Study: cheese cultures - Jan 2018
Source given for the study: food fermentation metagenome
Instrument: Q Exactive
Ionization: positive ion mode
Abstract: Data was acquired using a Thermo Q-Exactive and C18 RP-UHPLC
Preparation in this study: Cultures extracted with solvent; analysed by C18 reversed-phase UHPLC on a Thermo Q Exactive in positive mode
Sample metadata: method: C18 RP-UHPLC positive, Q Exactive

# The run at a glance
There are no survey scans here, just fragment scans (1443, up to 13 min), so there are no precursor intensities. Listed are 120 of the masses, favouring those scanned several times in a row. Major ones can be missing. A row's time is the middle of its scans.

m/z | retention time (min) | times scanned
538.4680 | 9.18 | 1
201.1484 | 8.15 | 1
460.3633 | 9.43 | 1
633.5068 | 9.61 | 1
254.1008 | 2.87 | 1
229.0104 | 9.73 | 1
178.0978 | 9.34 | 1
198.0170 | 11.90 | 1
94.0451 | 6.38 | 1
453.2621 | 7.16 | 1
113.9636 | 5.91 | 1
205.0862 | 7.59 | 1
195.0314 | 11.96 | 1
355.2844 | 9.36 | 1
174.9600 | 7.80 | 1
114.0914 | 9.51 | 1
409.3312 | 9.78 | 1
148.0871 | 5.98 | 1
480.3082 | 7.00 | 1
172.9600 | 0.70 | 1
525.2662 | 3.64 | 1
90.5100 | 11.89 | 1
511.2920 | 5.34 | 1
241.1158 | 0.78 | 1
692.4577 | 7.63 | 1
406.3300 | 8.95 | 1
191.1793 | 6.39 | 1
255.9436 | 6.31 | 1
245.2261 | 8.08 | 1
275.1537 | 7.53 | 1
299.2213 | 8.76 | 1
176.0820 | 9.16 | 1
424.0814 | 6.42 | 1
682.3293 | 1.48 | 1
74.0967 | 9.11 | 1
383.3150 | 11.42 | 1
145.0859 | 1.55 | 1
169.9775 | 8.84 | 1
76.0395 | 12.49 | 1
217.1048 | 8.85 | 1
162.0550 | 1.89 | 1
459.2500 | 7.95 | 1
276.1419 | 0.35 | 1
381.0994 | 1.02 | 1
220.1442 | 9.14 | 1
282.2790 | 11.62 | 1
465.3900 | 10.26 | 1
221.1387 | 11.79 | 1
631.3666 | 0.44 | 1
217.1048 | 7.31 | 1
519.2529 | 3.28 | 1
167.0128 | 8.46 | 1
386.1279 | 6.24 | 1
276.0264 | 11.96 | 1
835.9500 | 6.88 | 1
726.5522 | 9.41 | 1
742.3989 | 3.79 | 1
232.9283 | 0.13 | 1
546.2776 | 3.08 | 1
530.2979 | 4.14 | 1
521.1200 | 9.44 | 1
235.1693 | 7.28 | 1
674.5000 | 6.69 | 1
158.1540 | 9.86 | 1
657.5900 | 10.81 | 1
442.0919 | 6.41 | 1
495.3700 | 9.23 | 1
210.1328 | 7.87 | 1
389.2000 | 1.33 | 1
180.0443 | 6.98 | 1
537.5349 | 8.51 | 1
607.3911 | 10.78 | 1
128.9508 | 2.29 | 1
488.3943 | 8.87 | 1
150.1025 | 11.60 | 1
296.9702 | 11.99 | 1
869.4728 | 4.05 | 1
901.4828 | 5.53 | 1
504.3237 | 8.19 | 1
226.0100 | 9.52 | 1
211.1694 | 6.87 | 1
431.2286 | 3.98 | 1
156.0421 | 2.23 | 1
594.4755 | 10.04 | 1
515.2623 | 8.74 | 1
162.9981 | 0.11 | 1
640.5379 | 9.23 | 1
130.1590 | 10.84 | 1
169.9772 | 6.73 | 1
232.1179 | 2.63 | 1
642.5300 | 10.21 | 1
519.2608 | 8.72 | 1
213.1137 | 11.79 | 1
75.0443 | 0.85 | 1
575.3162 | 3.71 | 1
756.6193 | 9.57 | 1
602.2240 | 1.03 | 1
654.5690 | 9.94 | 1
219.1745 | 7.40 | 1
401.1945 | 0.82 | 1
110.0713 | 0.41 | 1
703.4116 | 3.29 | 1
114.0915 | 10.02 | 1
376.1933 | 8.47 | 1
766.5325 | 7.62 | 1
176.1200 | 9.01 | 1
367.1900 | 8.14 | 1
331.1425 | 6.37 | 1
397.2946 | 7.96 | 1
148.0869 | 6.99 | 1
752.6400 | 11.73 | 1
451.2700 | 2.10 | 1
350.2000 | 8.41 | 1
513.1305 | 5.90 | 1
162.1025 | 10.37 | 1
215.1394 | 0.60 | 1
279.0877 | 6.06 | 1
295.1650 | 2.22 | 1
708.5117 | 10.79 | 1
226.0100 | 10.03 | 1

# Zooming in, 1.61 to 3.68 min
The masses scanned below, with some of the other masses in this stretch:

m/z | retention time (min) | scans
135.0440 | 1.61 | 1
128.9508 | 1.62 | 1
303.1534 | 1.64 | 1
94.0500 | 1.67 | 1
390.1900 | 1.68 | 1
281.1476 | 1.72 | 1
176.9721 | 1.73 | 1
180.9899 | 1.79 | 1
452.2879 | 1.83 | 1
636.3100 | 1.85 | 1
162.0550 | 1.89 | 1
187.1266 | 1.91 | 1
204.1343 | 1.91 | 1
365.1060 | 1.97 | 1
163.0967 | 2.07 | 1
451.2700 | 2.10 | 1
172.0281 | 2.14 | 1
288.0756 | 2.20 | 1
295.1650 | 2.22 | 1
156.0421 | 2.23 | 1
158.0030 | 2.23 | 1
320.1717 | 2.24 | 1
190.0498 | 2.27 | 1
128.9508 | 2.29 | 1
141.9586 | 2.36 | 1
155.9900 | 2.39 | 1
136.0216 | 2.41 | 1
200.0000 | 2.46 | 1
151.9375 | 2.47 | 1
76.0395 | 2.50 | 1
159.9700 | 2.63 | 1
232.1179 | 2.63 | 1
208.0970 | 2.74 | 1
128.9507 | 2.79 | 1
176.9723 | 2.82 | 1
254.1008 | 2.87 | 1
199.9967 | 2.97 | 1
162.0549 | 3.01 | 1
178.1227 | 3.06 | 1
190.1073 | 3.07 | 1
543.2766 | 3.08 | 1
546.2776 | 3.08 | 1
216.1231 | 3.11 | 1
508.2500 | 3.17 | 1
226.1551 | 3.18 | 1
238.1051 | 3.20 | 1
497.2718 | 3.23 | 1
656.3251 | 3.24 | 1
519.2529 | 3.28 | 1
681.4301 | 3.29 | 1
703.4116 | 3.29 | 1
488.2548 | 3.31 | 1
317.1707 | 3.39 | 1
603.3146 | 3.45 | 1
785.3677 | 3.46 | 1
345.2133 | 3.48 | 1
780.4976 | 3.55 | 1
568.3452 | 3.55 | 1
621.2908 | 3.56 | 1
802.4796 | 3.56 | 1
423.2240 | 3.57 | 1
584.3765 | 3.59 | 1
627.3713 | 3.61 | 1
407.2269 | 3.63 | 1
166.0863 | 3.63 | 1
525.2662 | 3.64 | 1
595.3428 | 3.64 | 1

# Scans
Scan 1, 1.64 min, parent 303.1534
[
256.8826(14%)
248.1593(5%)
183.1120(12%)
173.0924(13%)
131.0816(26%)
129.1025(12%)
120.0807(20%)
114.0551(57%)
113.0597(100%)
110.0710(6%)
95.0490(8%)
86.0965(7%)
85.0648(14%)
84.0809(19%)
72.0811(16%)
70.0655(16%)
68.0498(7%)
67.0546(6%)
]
Likely CC(=O)NC(CCCN(O)C(=O)C=C(C)CCO)C(=O)O (C13H22N2O6, [M+H]+). (p = 0.72).
Annotated peaks: 67.0546 C5H7+; 68.0498 C4H6N+; 70.0655 C4H8N+; 72.0811 C4H10N+; 84.0809 C5H10N+; 85.0648 C5H9O+ (*C=C(C)CCO); 86.0965 C5H12N+; 95.0490 C6H7O+; 113.0597 C6H9O2+ (*C(=O)C=C(C)CCO); 114.0551 C5H8NO2+; 120.0807 C8H10N+; 129.1025 C6H13N2O+; 131.0816 C5H11N2O2+; 173.0924 C7H13N2O3+; 183.1120 C9H15N2O2+
Chance of each structure for C13H22N2O6 [M+H]+: CC(=O)NC(CCCN(O)C(=O)C=C(C)CCO)C(=O)O, p=0.72; none of these, p=0.28

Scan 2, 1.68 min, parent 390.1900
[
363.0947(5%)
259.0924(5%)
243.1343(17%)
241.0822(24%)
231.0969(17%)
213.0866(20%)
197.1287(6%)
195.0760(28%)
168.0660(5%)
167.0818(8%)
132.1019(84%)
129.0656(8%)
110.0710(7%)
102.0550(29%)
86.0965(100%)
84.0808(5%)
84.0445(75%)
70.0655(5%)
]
Small ions: 167.0818 C8H11N2O2+, 132.1019 C6H14NO2+, 129.0656 C5H9N2O2+, 110.0710 C5H8N3+, 102.0550 C4H8NO2+, 86.0965 C5H12N+, 84.0808 C5H10N+, 84.0445 C4H6NO+.

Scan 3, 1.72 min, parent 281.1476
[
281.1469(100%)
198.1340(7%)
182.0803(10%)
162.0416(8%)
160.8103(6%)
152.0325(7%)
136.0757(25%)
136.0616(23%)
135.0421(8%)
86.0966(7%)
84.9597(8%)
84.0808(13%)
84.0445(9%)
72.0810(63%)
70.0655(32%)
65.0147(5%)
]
Small ions: 136.0616 C5H6N5+, 86.0966 C5H12N+, 84.0808 C5H10N+, 84.0445 C4H6NO+, 72.0810 C4H10N+, 70.0655 C4H8N+.

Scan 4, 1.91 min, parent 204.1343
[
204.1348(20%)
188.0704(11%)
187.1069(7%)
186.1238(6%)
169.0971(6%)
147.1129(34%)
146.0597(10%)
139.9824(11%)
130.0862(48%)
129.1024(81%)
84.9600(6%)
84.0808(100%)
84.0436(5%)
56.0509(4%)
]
[M+H]+ of C8H17N3O3; a weak lead is GK dipeptide, NCCCCC(NC(=O)CN)C(=O)O or something close to it. (p = 0.50).
Annotated peaks: 84.0436 C4H6NO+; 84.0808 C5H10N+; 129.1024 C6H13N2O+ (C2H5NO2 lost); 130.0862 C6H12NO2+ (C2H6N2O lost); 147.1129 C6H15N2O2+ (C2H3NO lost); 169.0971 C8H13N2O2+ (H2O + NH3 lost); 186.1238 C8H16N3O2+ (H2O lost); 187.1069 C8H15N2O3+ (NH3 lost); 204.1348 C8H18N3O3+ (precursor)

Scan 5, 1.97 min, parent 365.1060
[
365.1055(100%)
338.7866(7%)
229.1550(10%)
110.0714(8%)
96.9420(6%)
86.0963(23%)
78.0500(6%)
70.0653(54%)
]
Small ions: 110.0714 C5H8N3+, 86.0963 C5H12N+, 70.0653 C4H8N+.

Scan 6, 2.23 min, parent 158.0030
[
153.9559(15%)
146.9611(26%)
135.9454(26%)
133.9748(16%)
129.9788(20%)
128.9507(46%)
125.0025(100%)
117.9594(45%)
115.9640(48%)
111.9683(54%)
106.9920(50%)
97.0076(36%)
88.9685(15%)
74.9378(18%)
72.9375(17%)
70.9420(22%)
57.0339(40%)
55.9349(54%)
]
Likely inorganic or metal-containing ion. This scan alone may not settle the call. (p = 0.78)

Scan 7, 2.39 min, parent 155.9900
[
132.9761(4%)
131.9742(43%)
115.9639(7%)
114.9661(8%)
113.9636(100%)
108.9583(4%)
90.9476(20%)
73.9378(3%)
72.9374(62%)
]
Likely inorganic or metal-containing ion. (p = 0.80)

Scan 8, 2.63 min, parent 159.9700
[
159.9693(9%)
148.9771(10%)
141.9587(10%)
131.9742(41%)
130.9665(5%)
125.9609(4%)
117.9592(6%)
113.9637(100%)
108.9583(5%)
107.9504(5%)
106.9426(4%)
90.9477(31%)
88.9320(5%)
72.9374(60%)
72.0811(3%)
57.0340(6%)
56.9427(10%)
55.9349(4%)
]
Likely inorganic or metal-containing ion. (p = 0.80)

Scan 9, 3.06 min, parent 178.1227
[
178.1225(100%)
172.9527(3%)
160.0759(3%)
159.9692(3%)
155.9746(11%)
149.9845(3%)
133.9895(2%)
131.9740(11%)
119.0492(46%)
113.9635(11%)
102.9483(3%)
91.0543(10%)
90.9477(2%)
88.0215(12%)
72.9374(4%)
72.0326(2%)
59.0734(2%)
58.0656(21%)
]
Ion formula C11H16NO+; adduct and structure open. This scan alone may not settle the call. (p = 0.98).
Annotated peaks: 58.0656 C3H8N+; 91.0543 C7H7+ (C4H9NO lost); 119.0492 C8H7O+ (C3H9N lost); 178.1225 C11H16NO+ (precursor)

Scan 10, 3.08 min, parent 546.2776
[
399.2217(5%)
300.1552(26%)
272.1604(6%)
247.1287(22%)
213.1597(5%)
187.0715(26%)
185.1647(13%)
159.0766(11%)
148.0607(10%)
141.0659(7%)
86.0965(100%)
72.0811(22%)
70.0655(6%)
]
C23H40N5O10+; most likely C23H39N5O10 as [M+H]+. No structure assigned. (p = 0.98). Class: Carboxylic acids and derivatives.
Annotated peaks: 70.0655 C4H8N+; 72.0811 C4H10N+; 86.0965 C5H12N+; 141.0659 C6H9N2O2+; 148.0607 C5H10NO4+; 159.0766 C6H11N2O3+; 185.1647 C10H21N2O+; 187.0715 C7H11N2O4+; 213.1597 C11H21N2O2+; 247.1287 C10H19N2O5+; 272.1604 C12H22N3O4+; 300.1552 C13H22N3O5+; 399.2217 C17H35O10+
Chance of each structure for C23H39N5O10 [M+H]+: CCC(C)C(NC(=O)C(CCC(=O)O)NC(=O)CN)C(=O)NC(C(=O)NC(CCC(=O)O)C(=O)O)C(C)C (in silico), p=0.13; none of these, p=0.87

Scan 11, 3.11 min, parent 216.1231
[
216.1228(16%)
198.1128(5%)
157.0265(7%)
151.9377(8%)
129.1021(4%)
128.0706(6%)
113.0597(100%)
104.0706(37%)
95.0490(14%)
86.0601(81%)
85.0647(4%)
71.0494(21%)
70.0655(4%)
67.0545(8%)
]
Ion formula C10H18NO4+; adduct and structure open. (p = 1.00).
Annotated peaks: 67.0545 C5H7+; 71.0494 C4H7O+; 86.0601 C4H8NO+; 95.0490 C6H7O+; 104.0706 C4H10NO2+; 113.0597 C6H9O2+; 128.0706 C6H10NO2+ (C4H8O2 lost); 198.1128 C10H16NO3+ (H2O lost); 216.1228 C10H18NO4+ (precursor)

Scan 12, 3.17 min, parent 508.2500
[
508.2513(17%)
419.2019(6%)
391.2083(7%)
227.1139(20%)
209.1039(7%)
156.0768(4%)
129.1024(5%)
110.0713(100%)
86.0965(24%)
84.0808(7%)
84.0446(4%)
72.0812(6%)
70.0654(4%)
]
C22H34N7O7+; most likely C22H33N7O7 as [M+H]+. No structure assigned. (p = 0.95).
Annotated peaks: 70.0654 C4H8N+; 72.0812 C4H10N+; 84.0808 C5H10N+; 86.0965 C5H12N+; 110.0713 C5H8N3+; 129.1024 C6H13N2O+; 209.1039 C9H13N4O2+; 227.1139 C9H15N4O3+; 391.2083 C18H27N6O4+; 419.2019 C19H27N6O5+ (C3H7NO2 lost); 508.2513 C22H34N7O7+ (precursor)
Chance of each structure for C22H33N7O7 [M+H]+: CCC(C)C(NC(=O)CNC(=O)C1CCC(=O)N1)C(=O)NC(Cc1cnc[nH]1)C(=O)NC(C)C(=O)O (in silico), p=0.21; none of these, p=0.79

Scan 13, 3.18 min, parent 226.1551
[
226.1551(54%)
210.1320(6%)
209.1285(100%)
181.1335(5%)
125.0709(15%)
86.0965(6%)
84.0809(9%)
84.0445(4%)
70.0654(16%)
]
C11H20N3O2+; most likely C11H19N3O2 as [M+H]+. No structure assigned. (p = 0.80). Class: Carboxylic acids and derivatives.
Annotated peaks: 70.0654 C4H8N+; 84.0809 C5H10N+; 86.0965 C5H12N+; 125.0709 C6H9N2O+; 181.1335 C10H17N2O+ (CH3NO lost); 209.1285 C11H17N2O2+ (NH3 lost); 226.1551 C11H20N3O2+ (precursor)

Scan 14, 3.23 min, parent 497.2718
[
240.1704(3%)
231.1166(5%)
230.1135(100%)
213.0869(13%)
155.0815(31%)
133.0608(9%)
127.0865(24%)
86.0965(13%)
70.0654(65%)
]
[M+H]+ of C22H36N6O7; a weak lead is CCC(C)C(NC(=O)C1CCCN1C(=O)CN)C(=O)N1CCCC1C(=O)NC(CC(N)=O)C(=O)O or something close to it. (p = 0.52).
Annotated peaks: 70.0654 C4H8N+; 86.0965 C5H12N+; 127.0865 C6H11N2O+; 133.0608 C4H9N2O3+; 155.0815 C7H11N2O2+; 213.0869 C9H13N2O4+; 230.1135 C9H16N3O4+
Chance of each structure for C22H36N6O7 [M+H]+: CCC(C)C(NC(=O)C1CCCN1C(=O)CN)C(=O)N1CCCC1C(=O)NC(CC(N)=O)C(=O)O, p=0.20; CC(C)CC(NC(=O)C1CCCN1C(=O)CN)C(=O)N1CCCC1C(=O)NC(CC(N)=O)C(=O)O (in silico), p=0.06; none of these, p=0.74

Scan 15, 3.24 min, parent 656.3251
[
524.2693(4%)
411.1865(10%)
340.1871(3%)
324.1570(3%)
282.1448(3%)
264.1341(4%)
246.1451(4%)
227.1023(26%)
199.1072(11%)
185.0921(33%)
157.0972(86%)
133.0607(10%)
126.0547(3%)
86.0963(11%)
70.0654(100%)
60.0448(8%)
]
[M+H]+ of C28H45N7O11; a weak lead is CCC(C)C(NC(=O)C(CCC(=O)O)NC(=O)C1CCCN1C(=O)C1CCCN1C(=O)C(N)CO)C(=O)NC(CC(N)=O)C(=O)O or something close to it. (p = 0.52).
Annotated peaks: 60.0448 C2H6NO+; 70.0654 C4H8N+; 86.0963 C5H12N+; 133.0607 C4H9N2O3+; 157.0972 C7H13N2O2+; 185.0921 C8H13N2O3+; 199.1072 C9H15N2O3+; 227.1023 C10H15N2O4+; 264.1341 C13H18N3O3+
Chance of each structure for C28H45N7O11 [M+H]+: CCC(C)C(NC(=O)C(CCC(=O)O)NC(=O)C1CCCN1C(=O)C1CCCN1C(=O)C(N)CO)C(=O)NC(CC(N)=O)C(=O)O, p=0.18; CC(C)CC(NC(=O)C(CCC(=O)O)NC(=O)C1CCCN1C(=O)C1CCCN1C(=O)C(N)CO)C(=O)NC(CC(N)=O)C(=O)O (in silico), p=0.03; none of these, p=0.79

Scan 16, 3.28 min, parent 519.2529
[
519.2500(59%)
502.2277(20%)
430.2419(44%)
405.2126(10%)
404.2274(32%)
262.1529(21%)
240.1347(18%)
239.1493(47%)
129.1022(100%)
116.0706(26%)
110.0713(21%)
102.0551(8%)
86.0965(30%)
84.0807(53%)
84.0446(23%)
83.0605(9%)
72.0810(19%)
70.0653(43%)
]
Appears at about the same time as scan 14, and the two masses fit one molecule, C22H36N6O7, as [M+H]+ there and [M+Na]+ here. Going by this scan only: Neutral losses: NH3 to 502.2277. Small ions: 129.1022 C6H13N2O+, 116.0706 C5H10NO2+, 110.0713 C5H8N3+, 102.0551 C4H8NO2+, 86.0965 C5H12N+, 84.0807 C5H10N+, 84.0446 C4H6NO+, 83.0605 C4H7N2+, 72.0810 C4H10N+, 70.0653 C4H8N+. Ranked ion formulas (unconfirmed): C27H39N2O6S+, score 0.45.

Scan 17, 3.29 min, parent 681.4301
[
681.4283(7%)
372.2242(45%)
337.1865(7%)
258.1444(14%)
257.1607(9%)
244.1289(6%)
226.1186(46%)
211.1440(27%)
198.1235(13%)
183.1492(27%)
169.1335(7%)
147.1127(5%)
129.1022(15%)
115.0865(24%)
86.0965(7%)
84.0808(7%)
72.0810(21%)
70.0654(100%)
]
C32H57N8O8+; most likely C32H56N8O8 as [M+H]+. No structure assigned. (p = 0.98).
Annotated peaks: 70.0654 C4H8N+; 72.0810 C4H10N+; 84.0808 C5H10N+; 86.0965 C5H12N+; 115.0865 C5H11N2O+; 129.1022 C6H13N2O+; 147.1127 C6H15N2O2+; 169.1335 C9H17N2O+; 183.1492 C10H19N2O+; 198.1235 C9H16N3O2+; 211.1440 C11H19N2O2+; 226.1186 C10H16N3O3+; 244.1289 C10H18N3O4+; 257.1607 C11H21N4O3+; 258.1444 C11H20N3O4+; 372.2242 C16H30N5O5+; 681.4283 C32H57N8O8+ (precursor)
Chance of each structure for C32H56N8O8 [M+H]+: CC(C)CC(N)C(=O)N1CCCC1C(=O)NC(C(=O)N1CCCC1C(=O)NC(CCC(N)=O)C(=O)NC(CCCCN)C(=O)O)C(C)C, p=0.08; CCC(C)C(NC(=O)C1CCCN1C(=O)C(N)C(C)C)C(=O)N1CCCC1C(=O)NC(CCC(N)=O)C(=O)NC(CCCCN)C(=O)O (in silico), p=0.03; none of these, p=0.89

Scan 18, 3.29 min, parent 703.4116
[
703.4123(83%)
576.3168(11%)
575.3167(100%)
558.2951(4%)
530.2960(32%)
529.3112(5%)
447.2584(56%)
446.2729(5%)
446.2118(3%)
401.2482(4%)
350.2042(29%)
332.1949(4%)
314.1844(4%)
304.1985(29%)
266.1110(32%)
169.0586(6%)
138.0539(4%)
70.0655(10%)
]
Appears at about the same time as scan 17, and together they fit one molecule, C32H56N8O8, as [M+H]+ there and [M+Na]+ here. That would make the ion C32H56N8NaO8+.
Annotated peaks: 70.0655 C4H8N+; 266.1110 C10H17N3NaO4+; 703.4123 C32H56N8NaO8+ (precursor)

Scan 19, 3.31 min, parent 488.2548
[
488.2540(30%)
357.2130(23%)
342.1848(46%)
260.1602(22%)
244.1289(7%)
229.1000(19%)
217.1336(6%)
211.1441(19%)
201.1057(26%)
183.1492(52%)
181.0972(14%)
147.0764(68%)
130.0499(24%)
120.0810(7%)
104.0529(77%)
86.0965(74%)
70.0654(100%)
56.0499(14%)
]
C21H38N5O6S+; most likely C21H37N5O6S as [M+H]+. No structure assigned. (p = 0.99).
Annotated peaks: 56.0499 C3H6N+; 70.0654 C4H8N+; 86.0965 C5H12N+; 104.0529 C4H10NS+; 120.0810 C8H10N+; 130.0499 C5H8NO3+; 147.0764 C5H11N2O3+; 181.0972 C9H13N2O2+; 183.1492 C10H19N2O+; 201.1057 C9H17N2OS+; 211.1441 C11H19N2O2+; 217.1336 C13H17N2O+; 229.1000 C10H17N2O2S+; 244.1289 C10H18N3O4+; 260.1602 C11H22N3O4+; 342.1848 C16H28N3O3S+; 357.2130 C16H29N4O5+; 488.2540 C21H38N5O6S+ (precursor)
Chance of each structure for C21H37N5O6S [M+H]+: CCC(C)C(NC(=O)C1CCCN1C(=O)C(N)CCSC)C(=O)NC(CCC(N)=O)C(=O)O (in silico), p=0.09; CSCCC(N)C(=O)N1CCCC1C(=O)NC(CC(C)C)C(=O)NC(CCC(N)=O)C(=O)O (in silico), p=0.03; none of these, p=0.88

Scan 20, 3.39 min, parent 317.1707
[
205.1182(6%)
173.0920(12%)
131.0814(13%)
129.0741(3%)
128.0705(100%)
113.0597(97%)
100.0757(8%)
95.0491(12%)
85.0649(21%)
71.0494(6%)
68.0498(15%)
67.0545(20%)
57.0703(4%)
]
C14H25N2O6+; most likely C14H24N2O6 as [M+H]+. No structure assigned. (p = 0.91).
Annotated peaks: 67.0545 C5H7+; 68.0498 C4H6N+; 71.0494 C4H7O+; 85.0649 C5H9O+; 95.0491 C6H7O+; 100.0757 C5H10NO+; 113.0597 C6H9O2+; 128.0705 C6H10NO2+; 131.0814 C5H11N2O2+; 173.0920 C7H13N2O3+; 205.1182 C8H17N2O4+
Chance of each structure for C14H24N2O6 [M+H]+: COC(=O)C(CCCN(O)C(=O)C=C(C)CCO)NC(C)=O (in silico), p=0.17; CON(CCCC(NC(C)=O)C(=O)O)C(=O)C=C(C)CCO (in silico), p=0.03; none of these, p=0.80

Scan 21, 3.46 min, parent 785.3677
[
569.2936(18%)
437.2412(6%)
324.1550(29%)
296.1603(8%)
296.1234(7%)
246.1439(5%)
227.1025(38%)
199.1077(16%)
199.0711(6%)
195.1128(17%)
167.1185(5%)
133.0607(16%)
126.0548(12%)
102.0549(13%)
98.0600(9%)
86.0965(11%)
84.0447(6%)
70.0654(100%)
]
C33H53N8O14+; most likely C33H52N8O14 as [M+H]+. No structure assigned. (p = 0.98).
Annotated peaks: 70.0654 C4H8N+; 84.0447 C4H6NO+; 86.0965 C5H12N+; 98.0600 C5H8NO+; 102.0549 C4H8NO2+; 126.0548 C6H8NO2+; 133.0607 C4H9N2O3+; 167.1185 C9H15N2O+; 195.1128 C10H15N2O2+; 199.0711 C8H11N2O4+; 199.1077 C9H15N2O3+; 227.1025 C10H15N2O4+; 246.1439 C10H20N3O4+; 296.1234 C13H18N3O5+; 296.1603 C14H22N3O4+; 324.1550 C15H22N3O5+
Chance of each structure for C33H52N8O14 [M+H]+: CC(C)CC(NC(=O)C(CCC(=O)O)NC(=O)C1CCCN1C(=O)C1CCCN1C(=O)C(CO)NC(=O)C(N)CCC(=O)O)C(=O)NC(CC(N)=O)C(=O)O (in silico), p=0.10; CCC(C)C(NC(=O)C(CCC(=O)O)NC(=O)C1CCCN1C(=O)C1CCCN1C(=O)C(CO)NC(=O)C(N)CCC(=O)O)C(=O)NC(CC(N)=O)C(=O)O (in silico), p=0.04; none of these, p=0.86

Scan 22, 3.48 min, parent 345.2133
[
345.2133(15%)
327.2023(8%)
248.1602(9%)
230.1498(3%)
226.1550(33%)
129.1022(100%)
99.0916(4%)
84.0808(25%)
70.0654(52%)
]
C15H29N4O5+; most likely C15H28N4O5 as [M+H]+. No structure assigned. (p = 1.00).
Annotated peaks: 70.0654 C4H8N+; 84.0808 C5H10N+; 99.0916 C5H11N2+; 129.1022 C6H13N2O+; 226.1550 C11H20N3O2+; 248.1602 C10H22N3O4+ (C5H7NO lost); 327.2023 C15H27N4O4+ (H2O lost); 345.2133 C15H29N4O5+ (precursor)
Chance of each structure for C15H28N4O5 [M+H]+: Pro-Lys-Thr, CC(O)C(NC(=O)C(CCCCN)NC(=O)C1CCCN1)C(=O)O, p=0.46; none of these, p=0.54

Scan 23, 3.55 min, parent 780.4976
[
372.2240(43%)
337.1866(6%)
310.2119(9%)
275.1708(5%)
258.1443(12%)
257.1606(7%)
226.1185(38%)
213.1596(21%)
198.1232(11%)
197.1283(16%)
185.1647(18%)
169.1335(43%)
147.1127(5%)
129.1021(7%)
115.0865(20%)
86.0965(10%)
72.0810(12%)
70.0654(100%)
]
[M+H]+ of C37H65N9O9; a weak lead is CC(C)CC(NC(=O)C(N)C(C)C)C(=O)N1CCCC1C(=O)NC(C(=O)N1CCCC1C(=O)NC(CCC(N)=O)C(=O)NC(CCCCN)C(=O)O)C(C)C or something close to it. (p = 0.51).
Annotated peaks: 70.0654 C4H8N+; 72.0810 C4H10N+; 86.0965 C5H12N+; 115.0865 C5H11N2O+; 129.1021 C6H13N2O+; 147.1127 C6H15N2O2+; 169.1335 C9H17N2O+; 185.1647 C10H21N2O+; 197.1283 C10H17N2O2+; 198.1232 C9H16N3O2+; 213.1596 C11H21N2O2+; 226.1185 C10H16N3O3+; 257.1606 C11H21N4O3+; 258.1443 C11H20N3O4+; 275.1708 C11H23N4O4+; 310.2119 C16H28N3O3+
Chance of each structure for C37H65N9O9 [M+H]+: CC(C)CC(NC(=O)C(N)C(C)C)C(=O)N1CCCC1C(=O)NC(C(=O)N1CCCC1C(=O)NC(CCC(N)=O)C(=O)NC(CCCCN)C(=O)O)C(C)C, p=0.14; none of these, p=0.86

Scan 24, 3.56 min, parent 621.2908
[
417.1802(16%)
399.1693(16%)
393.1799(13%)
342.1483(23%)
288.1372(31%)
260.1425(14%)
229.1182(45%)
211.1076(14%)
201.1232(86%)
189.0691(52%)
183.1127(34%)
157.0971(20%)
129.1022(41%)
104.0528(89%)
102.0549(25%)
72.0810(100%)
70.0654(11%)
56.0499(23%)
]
C25H45N6O10S+; most likely C25H44N6O10S as [M+H]+. No structure assigned. (p = 1.00).
Annotated peaks: 56.0499 C3H6N+; 70.0654 C4H8N+; 72.0810 C4H10N+; 102.0549 C4H8NO2+; 104.0528 C4H10NS+; 129.1022 C6H13N2O+; 157.0971 C7H13N2O2+; 183.1127 C9H15N2O2+; 201.1232 C9H17N2O3+; 211.1076 C10H15N2O3+; 229.1182 C10H17N2O4+; 342.1483 C15H24N3O4S+

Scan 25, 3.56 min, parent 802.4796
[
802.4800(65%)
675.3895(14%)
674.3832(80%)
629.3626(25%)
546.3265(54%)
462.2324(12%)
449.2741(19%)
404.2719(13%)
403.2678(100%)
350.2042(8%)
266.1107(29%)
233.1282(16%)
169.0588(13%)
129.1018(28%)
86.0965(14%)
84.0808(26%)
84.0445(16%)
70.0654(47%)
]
Comes out with scan 23, and together they fit one molecule, C37H65N9O9, as [M+H]+ there and [M+Na]+ here. So this ion is probably C37H65N9NaO9+.
Annotated peaks: 70.0654 C4H8N+; 84.0445 C4H6NO+; 84.0808 C5H10N+; 86.0965 C5H12N+; 129.1018 C6H13N2O+; 233.1282 C13H17N2O2+; 674.3832 C31H53N7NaO8+; 802.4800 C37H65N9NaO9+ (precursor)

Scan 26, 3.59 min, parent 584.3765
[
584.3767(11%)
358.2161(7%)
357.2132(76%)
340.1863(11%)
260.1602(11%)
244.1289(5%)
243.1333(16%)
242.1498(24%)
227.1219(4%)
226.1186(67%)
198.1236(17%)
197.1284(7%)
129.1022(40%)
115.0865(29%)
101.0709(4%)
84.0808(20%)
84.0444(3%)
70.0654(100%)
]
C27H50N7O7+; most likely C27H49N7O7 as [M+H]+. No structure assigned. (p = 1.00).
Annotated peaks: 70.0654 C4H8N+; 84.0808 C5H10N+; 115.0865 C5H11N2O+; 129.1022 C6H13N2O+; 197.1284 C10H17N2O2+; 198.1236 C9H16N3O2+; 226.1186 C10H16N3O3+; 242.1498 C11H20N3O3+; 243.1333 C11H19N2O4+; 244.1289 C10H18N3O4+; 260.1602 C11H22N3O4+; 340.1863 C16H26N3O5+; 357.2132 C16H29N4O5+; 584.3767 C27H50N7O7+ (precursor)
Chance of each structure for C27H49N7O7 [M+H]+: CC(C)CC(NC(=O)C(CCC(N)=O)NC(=O)C1CCCN1C(=O)C(NC(=O)C(N)CCCCN)C(C)C)C(=O)O (in silico), p=0.09; CCC(C)C(NC(=O)C(CCC(N)=O)NC(=O)C1CCCN1C(=O)C(NC(=O)C(N)CCCCN)C(C)C)C(=O)O (in silico), p=0.03; none of these, p=0.88

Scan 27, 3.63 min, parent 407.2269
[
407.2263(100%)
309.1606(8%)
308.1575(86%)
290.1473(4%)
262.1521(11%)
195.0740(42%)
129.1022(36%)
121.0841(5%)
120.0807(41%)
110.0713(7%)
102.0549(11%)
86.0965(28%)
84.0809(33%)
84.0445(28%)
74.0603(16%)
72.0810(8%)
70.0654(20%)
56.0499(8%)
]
C18H32N4NaO5+; most likely C18H32N4O5 as [M+Na]+. No structure assigned. This ion alone may not settle the call. (p = 0.80).
Annotated peaks: 56.0499 C3H6N+; 70.0654 C4H8N+; 72.0810 C4H10N+; 74.0603 C3H8NO+; 84.0445 C4H6NO+; 84.0809 C5H10N+; 86.0965 C5H12N+; 102.0549 C4H8NO2+; 110.0713 C5H8N3+; 120.0807 C8H10N+; 129.1022 C6H13N2O+; 195.0740 C7H12N2NaO3+; 262.1521 C12H21N3NaO2+; 290.1473 C13H21N3NaO3+; 308.1575 C13H23N3NaO4+ (C5H9NO lost); 407.2263 C18H32N4NaO5+ (precursor)

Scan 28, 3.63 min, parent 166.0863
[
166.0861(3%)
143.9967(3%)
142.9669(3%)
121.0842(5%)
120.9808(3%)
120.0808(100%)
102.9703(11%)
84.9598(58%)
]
Ion formula C9H12NO2+; adduct and structure open. May be an in-source fragment. (p = 1.00).
Annotated peaks: 120.0808 C8H10N+ (CH2O2 lost); 166.0861 C9H12NO2+ (precursor)

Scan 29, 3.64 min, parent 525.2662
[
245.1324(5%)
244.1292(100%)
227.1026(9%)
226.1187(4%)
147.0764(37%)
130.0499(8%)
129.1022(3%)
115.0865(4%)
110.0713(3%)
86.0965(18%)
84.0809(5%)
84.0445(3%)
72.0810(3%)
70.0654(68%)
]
Ion formula C23H37N6O8+; adduct and structure open. (p = 0.94).
Annotated peaks: 70.0654 C4H8N+; 84.0809 C5H10N+; 86.0965 C5H12N+; 115.0865 C5H11N2O+; 130.0499 C5H8NO3+; 147.0764 C5H11N2O3+; 226.1187 C10H16N3O3+; 227.1026 C10H15N2O4+; 244.1292 C10H18N3O4+

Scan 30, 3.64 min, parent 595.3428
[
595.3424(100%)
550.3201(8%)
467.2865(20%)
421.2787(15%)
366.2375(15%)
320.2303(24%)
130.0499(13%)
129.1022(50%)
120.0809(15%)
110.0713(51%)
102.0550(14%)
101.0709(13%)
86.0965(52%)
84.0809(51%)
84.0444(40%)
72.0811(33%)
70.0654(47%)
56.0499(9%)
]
Neutral losses: CH3NO to 550.3201. Small ions: 130.0499 C5H8NO3+, 129.1022 C6H13N2O+, 120.0809 C8H10N+, 110.0713 C5H8N3+, 102.0550 C4H8NO2+, 101.0709 C4H9N2O+, 86.0965 C5H12N+, 84.0809 C5H10N+, 84.0444 C4H6NO+, 72.0811 C4H10N+, 70.0654 C4H8N+, 56.0499 C3H6N+.

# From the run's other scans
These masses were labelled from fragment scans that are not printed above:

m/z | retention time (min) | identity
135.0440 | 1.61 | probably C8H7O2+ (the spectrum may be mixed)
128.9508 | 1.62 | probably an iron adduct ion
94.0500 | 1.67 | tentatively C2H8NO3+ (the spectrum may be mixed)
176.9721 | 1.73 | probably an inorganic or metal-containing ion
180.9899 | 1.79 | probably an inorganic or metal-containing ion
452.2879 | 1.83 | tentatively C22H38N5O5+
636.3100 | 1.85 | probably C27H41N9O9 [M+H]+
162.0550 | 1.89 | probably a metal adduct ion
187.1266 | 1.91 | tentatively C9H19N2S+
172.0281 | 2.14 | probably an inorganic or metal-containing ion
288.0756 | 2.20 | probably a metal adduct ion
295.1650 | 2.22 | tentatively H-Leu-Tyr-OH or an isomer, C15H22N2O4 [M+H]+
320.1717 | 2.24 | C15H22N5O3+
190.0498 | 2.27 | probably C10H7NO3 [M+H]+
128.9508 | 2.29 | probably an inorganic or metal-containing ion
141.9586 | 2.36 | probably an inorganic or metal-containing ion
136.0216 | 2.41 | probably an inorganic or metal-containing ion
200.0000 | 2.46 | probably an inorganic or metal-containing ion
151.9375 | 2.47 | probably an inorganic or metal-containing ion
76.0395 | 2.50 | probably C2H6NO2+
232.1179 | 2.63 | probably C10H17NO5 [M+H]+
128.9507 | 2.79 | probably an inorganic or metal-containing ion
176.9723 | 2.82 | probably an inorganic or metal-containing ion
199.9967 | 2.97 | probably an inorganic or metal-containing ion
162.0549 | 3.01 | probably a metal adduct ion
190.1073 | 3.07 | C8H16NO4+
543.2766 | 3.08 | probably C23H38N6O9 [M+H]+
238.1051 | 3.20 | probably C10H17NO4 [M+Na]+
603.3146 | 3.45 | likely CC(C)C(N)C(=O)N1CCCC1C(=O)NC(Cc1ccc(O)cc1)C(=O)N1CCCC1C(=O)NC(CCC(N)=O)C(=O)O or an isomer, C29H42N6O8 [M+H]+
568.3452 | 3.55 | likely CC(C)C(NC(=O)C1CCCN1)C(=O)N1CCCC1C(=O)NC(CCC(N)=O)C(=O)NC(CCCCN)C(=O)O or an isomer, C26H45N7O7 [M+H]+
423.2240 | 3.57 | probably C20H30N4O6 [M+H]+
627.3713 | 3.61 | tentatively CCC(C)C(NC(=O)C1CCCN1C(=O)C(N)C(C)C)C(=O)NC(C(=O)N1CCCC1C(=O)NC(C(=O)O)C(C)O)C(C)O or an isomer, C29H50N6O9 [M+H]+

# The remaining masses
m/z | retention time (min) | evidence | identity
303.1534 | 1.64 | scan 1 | likely CC(=O)NC(CCCN(O)C(=O)C=C(C)CCO)C(=O)O, C13H22N2O6 [M+H]+
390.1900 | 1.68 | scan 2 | not assigned
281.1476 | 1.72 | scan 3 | not assigned
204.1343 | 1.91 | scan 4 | tentatively GK dipeptide or an isomer, C8H17N3O3 [M+H]+
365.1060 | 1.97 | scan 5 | not assigned
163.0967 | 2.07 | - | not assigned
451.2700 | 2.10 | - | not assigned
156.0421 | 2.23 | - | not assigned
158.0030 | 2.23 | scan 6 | probably an inorganic or metal-containing ion
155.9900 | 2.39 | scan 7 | probably an inorganic or metal-containing ion
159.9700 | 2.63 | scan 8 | probably an inorganic or metal-containing ion
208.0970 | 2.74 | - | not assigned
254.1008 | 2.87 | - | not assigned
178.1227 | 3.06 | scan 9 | probably C11H16NO+
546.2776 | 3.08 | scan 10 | probably C23H39N5O10 [M+H]+
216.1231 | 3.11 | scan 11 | C10H18NO4+
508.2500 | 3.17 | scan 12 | probably C22H33N7O7 [M+H]+
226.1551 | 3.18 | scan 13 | probably C11H19N3O2 [M+H]+
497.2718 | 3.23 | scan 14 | tentatively CCC(C)C(NC(=O)C1CCCN1C(=O)CN)C(=O)N1CCCC1C(=O)NC(CC(N)=O)C(=O)O or an isomer, C22H36N6O7 [M+H]+
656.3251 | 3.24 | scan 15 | tentatively CCC(C)C(NC(=O)C(CCC(=O)O)NC(=O)C1CCCN1C(=O)C1CCCN1C(=O)C(N)CO)C(=O)NC(CC(N)=O)C(=O)O or an isomer, C28H45N7O11 [M+H]+
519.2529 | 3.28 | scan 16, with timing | probably [M+Na]+ of the molecule that gives 497.2718 (C22H36N6O7)
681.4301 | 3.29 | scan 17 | probably C32H56N8O8 [M+H]+
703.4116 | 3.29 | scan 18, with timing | probably [M+Na]+ of the molecule that gives 681.4301 (C32H56N8O8)
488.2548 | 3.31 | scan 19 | probably C21H37N5O6S [M+H]+
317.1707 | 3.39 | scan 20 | probably C14H24N2O6 [M+H]+
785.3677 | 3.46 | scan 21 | probably C33H52N8O14 [M+H]+
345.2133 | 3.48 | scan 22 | probably C15H28N4O5 [M+H]+
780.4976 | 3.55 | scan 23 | tentatively CC(C)CC(NC(=O)C(N)C(C)C)C(=O)N1CCCC1C(=O)NC(C(=O)N1CCCC1C(=O)NC(CCC(N)=O)C(=O)NC(CCCCN)C(=O)O)C(C)C or an isomer, C37H65N9O9 [M+H]+
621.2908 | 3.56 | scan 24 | probably C25H44N6O10S [M+H]+
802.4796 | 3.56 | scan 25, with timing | probably [M+Na]+ of the molecule that gives 780.4976 (C37H65N9O9)
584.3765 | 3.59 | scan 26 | probably C27H49N7O7 [M+H]+
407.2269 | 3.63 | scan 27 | probably C18H32N4O5 [M+Na]+
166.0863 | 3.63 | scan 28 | C9H12NO2+
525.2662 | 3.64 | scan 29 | C23H37N6O8+
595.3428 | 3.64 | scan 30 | not assigned

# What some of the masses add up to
- At 3.23 min, 2 masses probably come from one molecule, tentatively CCC(C)C(NC(=O)C1CCCN1C(=O)CN)C(=O)N1CCCC1C(=O)NC(CC(N)=O)C(=O)O or an isomer (C22H36N6O7): 497.2718 [M+H]+ and 519.2529 [M+Na]+.
- At 3.29 min, 2 masses probably come from one molecule, C32H56N8O8: 681.4301 [M+H]+ and 703.4116 [M+Na]+.
- At 3.55 min, 2 masses probably come from one molecule, tentatively CC(C)CC(NC(=O)C(N)C(C)C)C(=O)N1CCCC1C(=O)NC(C(=O)N1CCCC1C(=O)NC(CCC(N)=O)C(=O)NC(CCCCN)C(=O)O)C(C)C or an isomer (C37H65N9O9): 780.4976 [M+H]+ and 802.4796 [M+Na]+.